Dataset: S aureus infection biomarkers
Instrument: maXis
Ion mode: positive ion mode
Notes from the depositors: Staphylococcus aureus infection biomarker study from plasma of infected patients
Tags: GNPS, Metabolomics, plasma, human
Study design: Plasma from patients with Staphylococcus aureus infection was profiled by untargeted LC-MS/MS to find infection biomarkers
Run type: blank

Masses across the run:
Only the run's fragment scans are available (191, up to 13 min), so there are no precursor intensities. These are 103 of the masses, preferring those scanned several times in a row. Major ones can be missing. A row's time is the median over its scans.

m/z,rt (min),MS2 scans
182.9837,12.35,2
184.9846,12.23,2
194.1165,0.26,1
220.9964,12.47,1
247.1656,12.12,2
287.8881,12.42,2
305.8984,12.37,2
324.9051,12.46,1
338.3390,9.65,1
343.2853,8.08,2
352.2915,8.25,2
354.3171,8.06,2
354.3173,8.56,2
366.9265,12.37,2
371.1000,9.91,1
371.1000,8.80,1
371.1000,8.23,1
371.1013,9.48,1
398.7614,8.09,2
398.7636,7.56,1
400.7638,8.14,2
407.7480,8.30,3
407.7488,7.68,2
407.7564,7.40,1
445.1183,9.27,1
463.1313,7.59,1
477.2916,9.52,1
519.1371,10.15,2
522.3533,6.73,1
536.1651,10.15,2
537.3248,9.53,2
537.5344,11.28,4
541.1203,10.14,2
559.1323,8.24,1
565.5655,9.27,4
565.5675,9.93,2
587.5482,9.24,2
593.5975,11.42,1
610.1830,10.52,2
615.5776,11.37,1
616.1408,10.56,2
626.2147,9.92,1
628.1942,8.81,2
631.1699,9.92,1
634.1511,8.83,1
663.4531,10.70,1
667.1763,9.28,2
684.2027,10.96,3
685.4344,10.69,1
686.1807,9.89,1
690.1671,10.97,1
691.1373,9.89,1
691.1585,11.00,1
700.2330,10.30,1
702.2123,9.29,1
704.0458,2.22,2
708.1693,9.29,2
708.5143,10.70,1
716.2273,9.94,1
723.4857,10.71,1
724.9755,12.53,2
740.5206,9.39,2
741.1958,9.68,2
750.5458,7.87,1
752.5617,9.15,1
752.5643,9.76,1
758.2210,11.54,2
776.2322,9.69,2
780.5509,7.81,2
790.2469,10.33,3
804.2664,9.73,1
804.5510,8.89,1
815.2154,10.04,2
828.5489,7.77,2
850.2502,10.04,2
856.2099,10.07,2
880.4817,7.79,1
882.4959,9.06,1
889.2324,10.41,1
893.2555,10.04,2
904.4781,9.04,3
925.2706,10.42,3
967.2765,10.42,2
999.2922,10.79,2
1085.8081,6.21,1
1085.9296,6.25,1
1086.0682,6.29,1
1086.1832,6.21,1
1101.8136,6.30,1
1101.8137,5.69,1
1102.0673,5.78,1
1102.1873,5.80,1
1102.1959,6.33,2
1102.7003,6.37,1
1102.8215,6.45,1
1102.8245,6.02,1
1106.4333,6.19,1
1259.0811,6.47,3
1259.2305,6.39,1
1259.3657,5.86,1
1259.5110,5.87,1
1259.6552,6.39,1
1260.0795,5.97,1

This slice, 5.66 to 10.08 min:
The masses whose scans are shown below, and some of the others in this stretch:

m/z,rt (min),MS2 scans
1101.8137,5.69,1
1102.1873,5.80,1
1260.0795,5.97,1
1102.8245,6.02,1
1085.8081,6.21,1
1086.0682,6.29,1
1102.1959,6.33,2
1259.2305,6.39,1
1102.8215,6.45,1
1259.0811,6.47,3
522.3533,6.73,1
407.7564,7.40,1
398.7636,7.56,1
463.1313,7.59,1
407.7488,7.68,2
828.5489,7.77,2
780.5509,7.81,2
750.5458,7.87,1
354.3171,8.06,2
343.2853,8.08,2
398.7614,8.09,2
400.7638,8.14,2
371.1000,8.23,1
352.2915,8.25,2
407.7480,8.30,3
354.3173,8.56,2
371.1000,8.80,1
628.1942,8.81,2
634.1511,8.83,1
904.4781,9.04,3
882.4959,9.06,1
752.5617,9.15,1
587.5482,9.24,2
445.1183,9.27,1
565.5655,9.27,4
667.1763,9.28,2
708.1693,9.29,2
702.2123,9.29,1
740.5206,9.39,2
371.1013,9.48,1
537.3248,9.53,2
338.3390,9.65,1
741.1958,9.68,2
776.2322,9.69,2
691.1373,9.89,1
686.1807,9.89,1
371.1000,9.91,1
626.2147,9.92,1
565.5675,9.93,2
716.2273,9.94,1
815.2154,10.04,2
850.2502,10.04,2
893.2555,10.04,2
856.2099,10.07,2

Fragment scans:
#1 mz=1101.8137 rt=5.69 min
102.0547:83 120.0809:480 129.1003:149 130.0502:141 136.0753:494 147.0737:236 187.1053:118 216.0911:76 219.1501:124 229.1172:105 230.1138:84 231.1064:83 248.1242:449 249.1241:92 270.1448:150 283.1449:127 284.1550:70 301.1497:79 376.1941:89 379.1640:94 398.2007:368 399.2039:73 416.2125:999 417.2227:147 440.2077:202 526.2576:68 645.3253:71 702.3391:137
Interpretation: Small ions: 120.0809 C8H10N+, 102.0547 C4H8NO2+.

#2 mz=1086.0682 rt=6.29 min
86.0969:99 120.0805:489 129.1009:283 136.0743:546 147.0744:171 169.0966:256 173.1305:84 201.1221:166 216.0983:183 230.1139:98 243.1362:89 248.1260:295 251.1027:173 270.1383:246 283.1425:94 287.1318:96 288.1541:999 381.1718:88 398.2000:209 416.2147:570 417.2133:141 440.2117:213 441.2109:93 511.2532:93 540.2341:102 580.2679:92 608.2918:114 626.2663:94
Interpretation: Small ions: 147.0744 C5H11N2O3+, 120.0805 C8H10N+, 86.0969 C5H12N+.

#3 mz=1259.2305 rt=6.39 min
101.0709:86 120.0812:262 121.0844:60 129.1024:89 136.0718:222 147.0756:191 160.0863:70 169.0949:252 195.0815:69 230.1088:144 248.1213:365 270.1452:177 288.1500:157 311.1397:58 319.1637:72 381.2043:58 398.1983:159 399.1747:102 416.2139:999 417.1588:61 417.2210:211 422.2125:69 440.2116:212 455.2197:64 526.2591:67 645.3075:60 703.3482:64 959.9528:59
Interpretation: Small ions: 120.0812 C8H10N+, 101.0709 C4H9N2O+.

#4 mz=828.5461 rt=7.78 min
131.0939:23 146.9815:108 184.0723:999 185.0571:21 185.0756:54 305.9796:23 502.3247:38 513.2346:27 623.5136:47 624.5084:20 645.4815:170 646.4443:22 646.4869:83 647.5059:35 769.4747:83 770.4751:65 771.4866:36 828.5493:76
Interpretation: Ion formula probably C46H80NNaO8P+. (p = 0.89). Likely class: Glycerophospholipids.
Annotated peaks:
828.5493 C46H80NNaO8P+ (precursor)
770.4751 C42H70NNaO8P+ (loss of C4H10)
769.4747 C43H71NaO8P+ (loss of C3H9N)
146.9815 C2H5NaO4P+

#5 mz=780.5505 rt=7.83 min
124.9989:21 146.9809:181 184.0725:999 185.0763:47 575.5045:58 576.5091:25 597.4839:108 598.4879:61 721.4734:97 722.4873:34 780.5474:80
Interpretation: Ion formula probably C42H80NNaO8P+. (p = 0.62).
Annotated peaks:
780.5474 C42H80NNaO8P+ (precursor)
721.4734 C39H71NaO8P+ (loss of C3H9N)
146.9809 C2H5NaO4P+

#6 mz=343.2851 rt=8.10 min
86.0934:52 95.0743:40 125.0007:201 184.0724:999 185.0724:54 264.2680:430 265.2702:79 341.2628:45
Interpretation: Ranked ion formulas (unconfirmed): C21H35N4+ 0.08.

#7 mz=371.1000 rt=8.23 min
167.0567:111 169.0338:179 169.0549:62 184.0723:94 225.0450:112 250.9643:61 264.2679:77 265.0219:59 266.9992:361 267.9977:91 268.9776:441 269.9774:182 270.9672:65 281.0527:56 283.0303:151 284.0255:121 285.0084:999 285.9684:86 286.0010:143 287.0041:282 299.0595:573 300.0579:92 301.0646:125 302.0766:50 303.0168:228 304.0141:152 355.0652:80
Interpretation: Reads as siloxane background ion. (p = 0.95)

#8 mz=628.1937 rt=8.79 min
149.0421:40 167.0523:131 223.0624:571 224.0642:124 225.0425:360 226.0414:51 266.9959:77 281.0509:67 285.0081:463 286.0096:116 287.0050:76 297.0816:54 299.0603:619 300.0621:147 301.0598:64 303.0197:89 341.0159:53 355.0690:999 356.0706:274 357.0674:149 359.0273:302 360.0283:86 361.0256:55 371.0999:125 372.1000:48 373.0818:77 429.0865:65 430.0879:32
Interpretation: Reads as siloxane background ion. (p = 0.95)

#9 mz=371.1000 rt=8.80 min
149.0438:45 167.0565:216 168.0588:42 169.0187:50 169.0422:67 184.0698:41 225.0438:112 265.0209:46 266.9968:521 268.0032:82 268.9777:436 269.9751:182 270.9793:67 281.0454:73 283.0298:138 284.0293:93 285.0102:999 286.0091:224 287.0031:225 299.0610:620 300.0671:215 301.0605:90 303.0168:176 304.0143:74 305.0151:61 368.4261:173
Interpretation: Reads as siloxane background ion. (p = 0.95)

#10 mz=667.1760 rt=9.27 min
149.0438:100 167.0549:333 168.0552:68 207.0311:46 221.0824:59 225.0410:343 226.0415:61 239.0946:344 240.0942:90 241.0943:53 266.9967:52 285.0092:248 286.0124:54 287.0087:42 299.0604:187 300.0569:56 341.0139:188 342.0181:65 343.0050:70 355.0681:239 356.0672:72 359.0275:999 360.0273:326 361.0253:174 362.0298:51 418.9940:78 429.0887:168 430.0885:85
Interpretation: Reads as siloxane background ion. (p = 0.95)

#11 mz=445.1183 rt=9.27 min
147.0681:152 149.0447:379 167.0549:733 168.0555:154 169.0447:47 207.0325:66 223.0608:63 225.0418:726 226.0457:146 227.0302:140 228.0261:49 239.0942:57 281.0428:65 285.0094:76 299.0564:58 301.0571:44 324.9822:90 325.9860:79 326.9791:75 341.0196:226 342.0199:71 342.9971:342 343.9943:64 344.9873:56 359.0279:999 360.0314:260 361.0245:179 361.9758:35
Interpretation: Reads as siloxane background ion. (p = 0.95)

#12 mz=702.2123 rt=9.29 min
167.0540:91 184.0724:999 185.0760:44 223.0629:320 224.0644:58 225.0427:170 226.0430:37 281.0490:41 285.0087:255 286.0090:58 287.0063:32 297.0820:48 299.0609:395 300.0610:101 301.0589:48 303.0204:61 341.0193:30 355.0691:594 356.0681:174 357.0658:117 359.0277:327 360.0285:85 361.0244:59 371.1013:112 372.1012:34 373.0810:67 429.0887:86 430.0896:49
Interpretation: Reads as siloxane background ion. (p = 0.95)

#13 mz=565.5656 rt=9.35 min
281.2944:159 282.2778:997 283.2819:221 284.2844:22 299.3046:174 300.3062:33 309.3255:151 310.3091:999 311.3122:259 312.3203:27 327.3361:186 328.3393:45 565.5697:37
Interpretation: Likely N-[2-(hexadecanoylamino)ethyl]octadecanamide, CCCCCCCCCCCCCCCCCC(=O)NCCNC(=O)CCCCCCCCCCCCCCC or a close isomer (C36H72N2O2, [M+H]+). (p = 0.73). Likely class: Fatty Acyls.
Annotated peaks:
565.5697 C36H73N2O2+ (precursor)
327.3361 C20H43N2O+
310.3091 C20H40NO+
309.3255 C20H41N2+
299.3046 C18H39N2O+
282.2778 C18H36NO+
281.2944 C18H37N2+

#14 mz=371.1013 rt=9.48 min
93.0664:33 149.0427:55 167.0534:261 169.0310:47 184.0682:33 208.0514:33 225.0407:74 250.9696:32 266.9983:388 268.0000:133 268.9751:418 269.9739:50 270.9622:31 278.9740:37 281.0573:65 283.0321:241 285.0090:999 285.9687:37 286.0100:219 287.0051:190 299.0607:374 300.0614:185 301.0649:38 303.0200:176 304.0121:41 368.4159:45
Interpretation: Reads as siloxane background ion. (p = 0.95)

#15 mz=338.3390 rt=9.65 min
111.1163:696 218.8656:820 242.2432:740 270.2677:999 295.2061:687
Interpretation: Ion formula probably C22H44NO+. This scan alone may not settle the call. Some main peaks are unassigned, so the spectrum may be mixed.

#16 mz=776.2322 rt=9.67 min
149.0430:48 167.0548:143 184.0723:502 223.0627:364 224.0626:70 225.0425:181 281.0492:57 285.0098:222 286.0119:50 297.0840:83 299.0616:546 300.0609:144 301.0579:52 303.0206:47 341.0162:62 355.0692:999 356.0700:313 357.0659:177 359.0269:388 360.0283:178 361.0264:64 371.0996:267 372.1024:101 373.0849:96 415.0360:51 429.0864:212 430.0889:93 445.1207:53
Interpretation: Reads as siloxane background ion. (p = 0.95)

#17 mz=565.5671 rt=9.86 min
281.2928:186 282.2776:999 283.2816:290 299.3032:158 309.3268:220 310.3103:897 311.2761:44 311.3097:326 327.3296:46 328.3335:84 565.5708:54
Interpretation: Likely N-[2-(hexadecanoylamino)ethyl]octadecanamide, CCCCCCCCCCCCCCCCCC(=O)NCCNC(=O)CCCCCCCCCCCCCCC or a close isomer (C36H72N2O2, [M+H]+). (p = 0.73). Likely class: Fatty Acyls.
Annotated peaks:
565.5708 C36H73N2O2+ (precursor)
310.3103 C20H40NO+
309.3268 C20H41N2+
299.3032 C18H39N2O+
282.2776 C18H36NO+
281.2928 C18H37N2+

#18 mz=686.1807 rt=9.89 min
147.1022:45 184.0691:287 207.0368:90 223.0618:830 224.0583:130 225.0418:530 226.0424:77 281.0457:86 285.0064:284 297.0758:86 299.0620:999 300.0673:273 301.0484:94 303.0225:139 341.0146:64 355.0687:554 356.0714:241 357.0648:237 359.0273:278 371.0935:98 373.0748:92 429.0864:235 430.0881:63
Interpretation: Reads as siloxane background ion. (p = 0.95)

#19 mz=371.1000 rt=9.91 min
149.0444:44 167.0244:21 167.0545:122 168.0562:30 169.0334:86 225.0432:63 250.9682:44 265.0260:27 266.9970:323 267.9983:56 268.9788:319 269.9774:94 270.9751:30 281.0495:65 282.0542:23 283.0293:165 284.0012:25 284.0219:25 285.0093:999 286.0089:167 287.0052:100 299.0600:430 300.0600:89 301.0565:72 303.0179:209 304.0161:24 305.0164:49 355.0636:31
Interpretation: Reads as siloxane background ion. (p = 0.95)

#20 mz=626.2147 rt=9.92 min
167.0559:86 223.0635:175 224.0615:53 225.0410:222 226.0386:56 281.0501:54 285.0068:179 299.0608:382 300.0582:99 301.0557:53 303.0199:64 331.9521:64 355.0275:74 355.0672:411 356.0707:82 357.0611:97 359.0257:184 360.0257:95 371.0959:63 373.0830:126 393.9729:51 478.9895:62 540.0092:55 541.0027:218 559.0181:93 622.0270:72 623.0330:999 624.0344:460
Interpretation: Reads as siloxane background ion. (p = 0.95)

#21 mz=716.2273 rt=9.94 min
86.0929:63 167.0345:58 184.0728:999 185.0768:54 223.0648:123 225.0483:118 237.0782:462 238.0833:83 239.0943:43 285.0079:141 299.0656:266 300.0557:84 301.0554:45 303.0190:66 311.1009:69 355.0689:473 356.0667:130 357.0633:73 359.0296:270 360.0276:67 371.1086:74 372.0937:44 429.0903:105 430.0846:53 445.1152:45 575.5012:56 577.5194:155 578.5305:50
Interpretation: Reads as siloxane background ion. This scan alone may not settle the call. (p = 0.93)

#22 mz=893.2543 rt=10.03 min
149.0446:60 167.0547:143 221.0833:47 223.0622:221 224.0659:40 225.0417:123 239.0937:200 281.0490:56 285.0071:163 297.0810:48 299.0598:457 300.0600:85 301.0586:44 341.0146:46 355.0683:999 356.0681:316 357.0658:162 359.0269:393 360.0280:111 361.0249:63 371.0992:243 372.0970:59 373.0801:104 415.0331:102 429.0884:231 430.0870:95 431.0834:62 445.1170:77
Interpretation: Reads as siloxane background ion. (p = 0.95)

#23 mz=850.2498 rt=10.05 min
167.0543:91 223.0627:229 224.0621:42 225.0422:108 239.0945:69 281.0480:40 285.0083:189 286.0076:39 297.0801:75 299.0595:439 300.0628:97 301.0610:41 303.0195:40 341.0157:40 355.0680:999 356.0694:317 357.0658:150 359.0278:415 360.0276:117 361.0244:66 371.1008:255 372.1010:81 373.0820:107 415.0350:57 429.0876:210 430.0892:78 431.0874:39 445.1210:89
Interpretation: Reads as siloxane background ion. (p = 0.95)

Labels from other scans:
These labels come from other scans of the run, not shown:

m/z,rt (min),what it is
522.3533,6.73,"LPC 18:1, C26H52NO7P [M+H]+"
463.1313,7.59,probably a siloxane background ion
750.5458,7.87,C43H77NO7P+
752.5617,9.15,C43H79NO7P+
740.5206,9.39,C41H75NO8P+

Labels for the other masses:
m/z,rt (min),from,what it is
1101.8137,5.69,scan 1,unknown
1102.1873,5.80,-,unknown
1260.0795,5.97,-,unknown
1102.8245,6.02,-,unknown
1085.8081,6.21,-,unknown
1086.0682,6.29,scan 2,unknown
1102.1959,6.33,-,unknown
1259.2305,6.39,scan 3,unknown
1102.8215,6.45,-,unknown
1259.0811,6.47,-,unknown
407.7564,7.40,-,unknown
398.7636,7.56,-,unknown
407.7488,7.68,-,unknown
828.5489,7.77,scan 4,tentatively C46H80NNaO8P+
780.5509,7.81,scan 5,tentatively C42H80NNaO8P+
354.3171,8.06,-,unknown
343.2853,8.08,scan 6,unknown
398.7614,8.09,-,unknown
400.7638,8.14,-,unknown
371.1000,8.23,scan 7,probably a siloxane background ion
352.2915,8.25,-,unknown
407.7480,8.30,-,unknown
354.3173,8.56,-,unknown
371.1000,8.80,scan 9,probably a siloxane background ion
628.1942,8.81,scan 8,probably a siloxane background ion
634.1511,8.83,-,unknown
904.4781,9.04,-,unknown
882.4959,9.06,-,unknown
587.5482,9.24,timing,"probably [M+Na]+ of the molecule that gives 565.5655 (likely N-[2-(hexadecanoylamino)ethyl]octadecanamide or an isomer), usually a lab contaminant"
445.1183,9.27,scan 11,probably a siloxane background ion
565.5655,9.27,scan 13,"likely N-[2-(hexadecanoylamino)ethyl]octadecanamide or an isomer, C36H72N2O2 [M+H]+, usually a lab contaminant"
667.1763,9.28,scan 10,probably a siloxane background ion
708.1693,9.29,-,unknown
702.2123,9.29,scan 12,probably a siloxane background ion
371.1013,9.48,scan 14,probably a siloxane background ion
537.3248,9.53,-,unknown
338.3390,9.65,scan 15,tentatively C22H44NO+ (the spectrum may be mixed)
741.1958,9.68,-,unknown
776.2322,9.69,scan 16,probably a siloxane background ion
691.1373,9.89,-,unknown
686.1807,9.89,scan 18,probably a siloxane background ion
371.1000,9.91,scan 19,probably a siloxane background ion
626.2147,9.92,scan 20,probably a siloxane background ion
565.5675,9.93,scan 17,"likely N-[2-(hexadecanoylamino)ethyl]octadecanamide or an isomer, C36H72N2O2 [M+H]+, usually a lab contaminant"
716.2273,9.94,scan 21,probably a siloxane background ion
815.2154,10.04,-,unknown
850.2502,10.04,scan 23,probably a siloxane background ion
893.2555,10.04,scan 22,probably a siloxane background ion
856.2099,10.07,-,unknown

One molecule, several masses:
- At 9.27 min, 2 masses probably come from one molecule, likely N-[2-(hexadecanoylamino)ethyl]octadecanamide or an isomer (C36H72N2O2), usually a lab contaminant: 565.5655 [M+H]+ and 587.5482 [M+Na]+.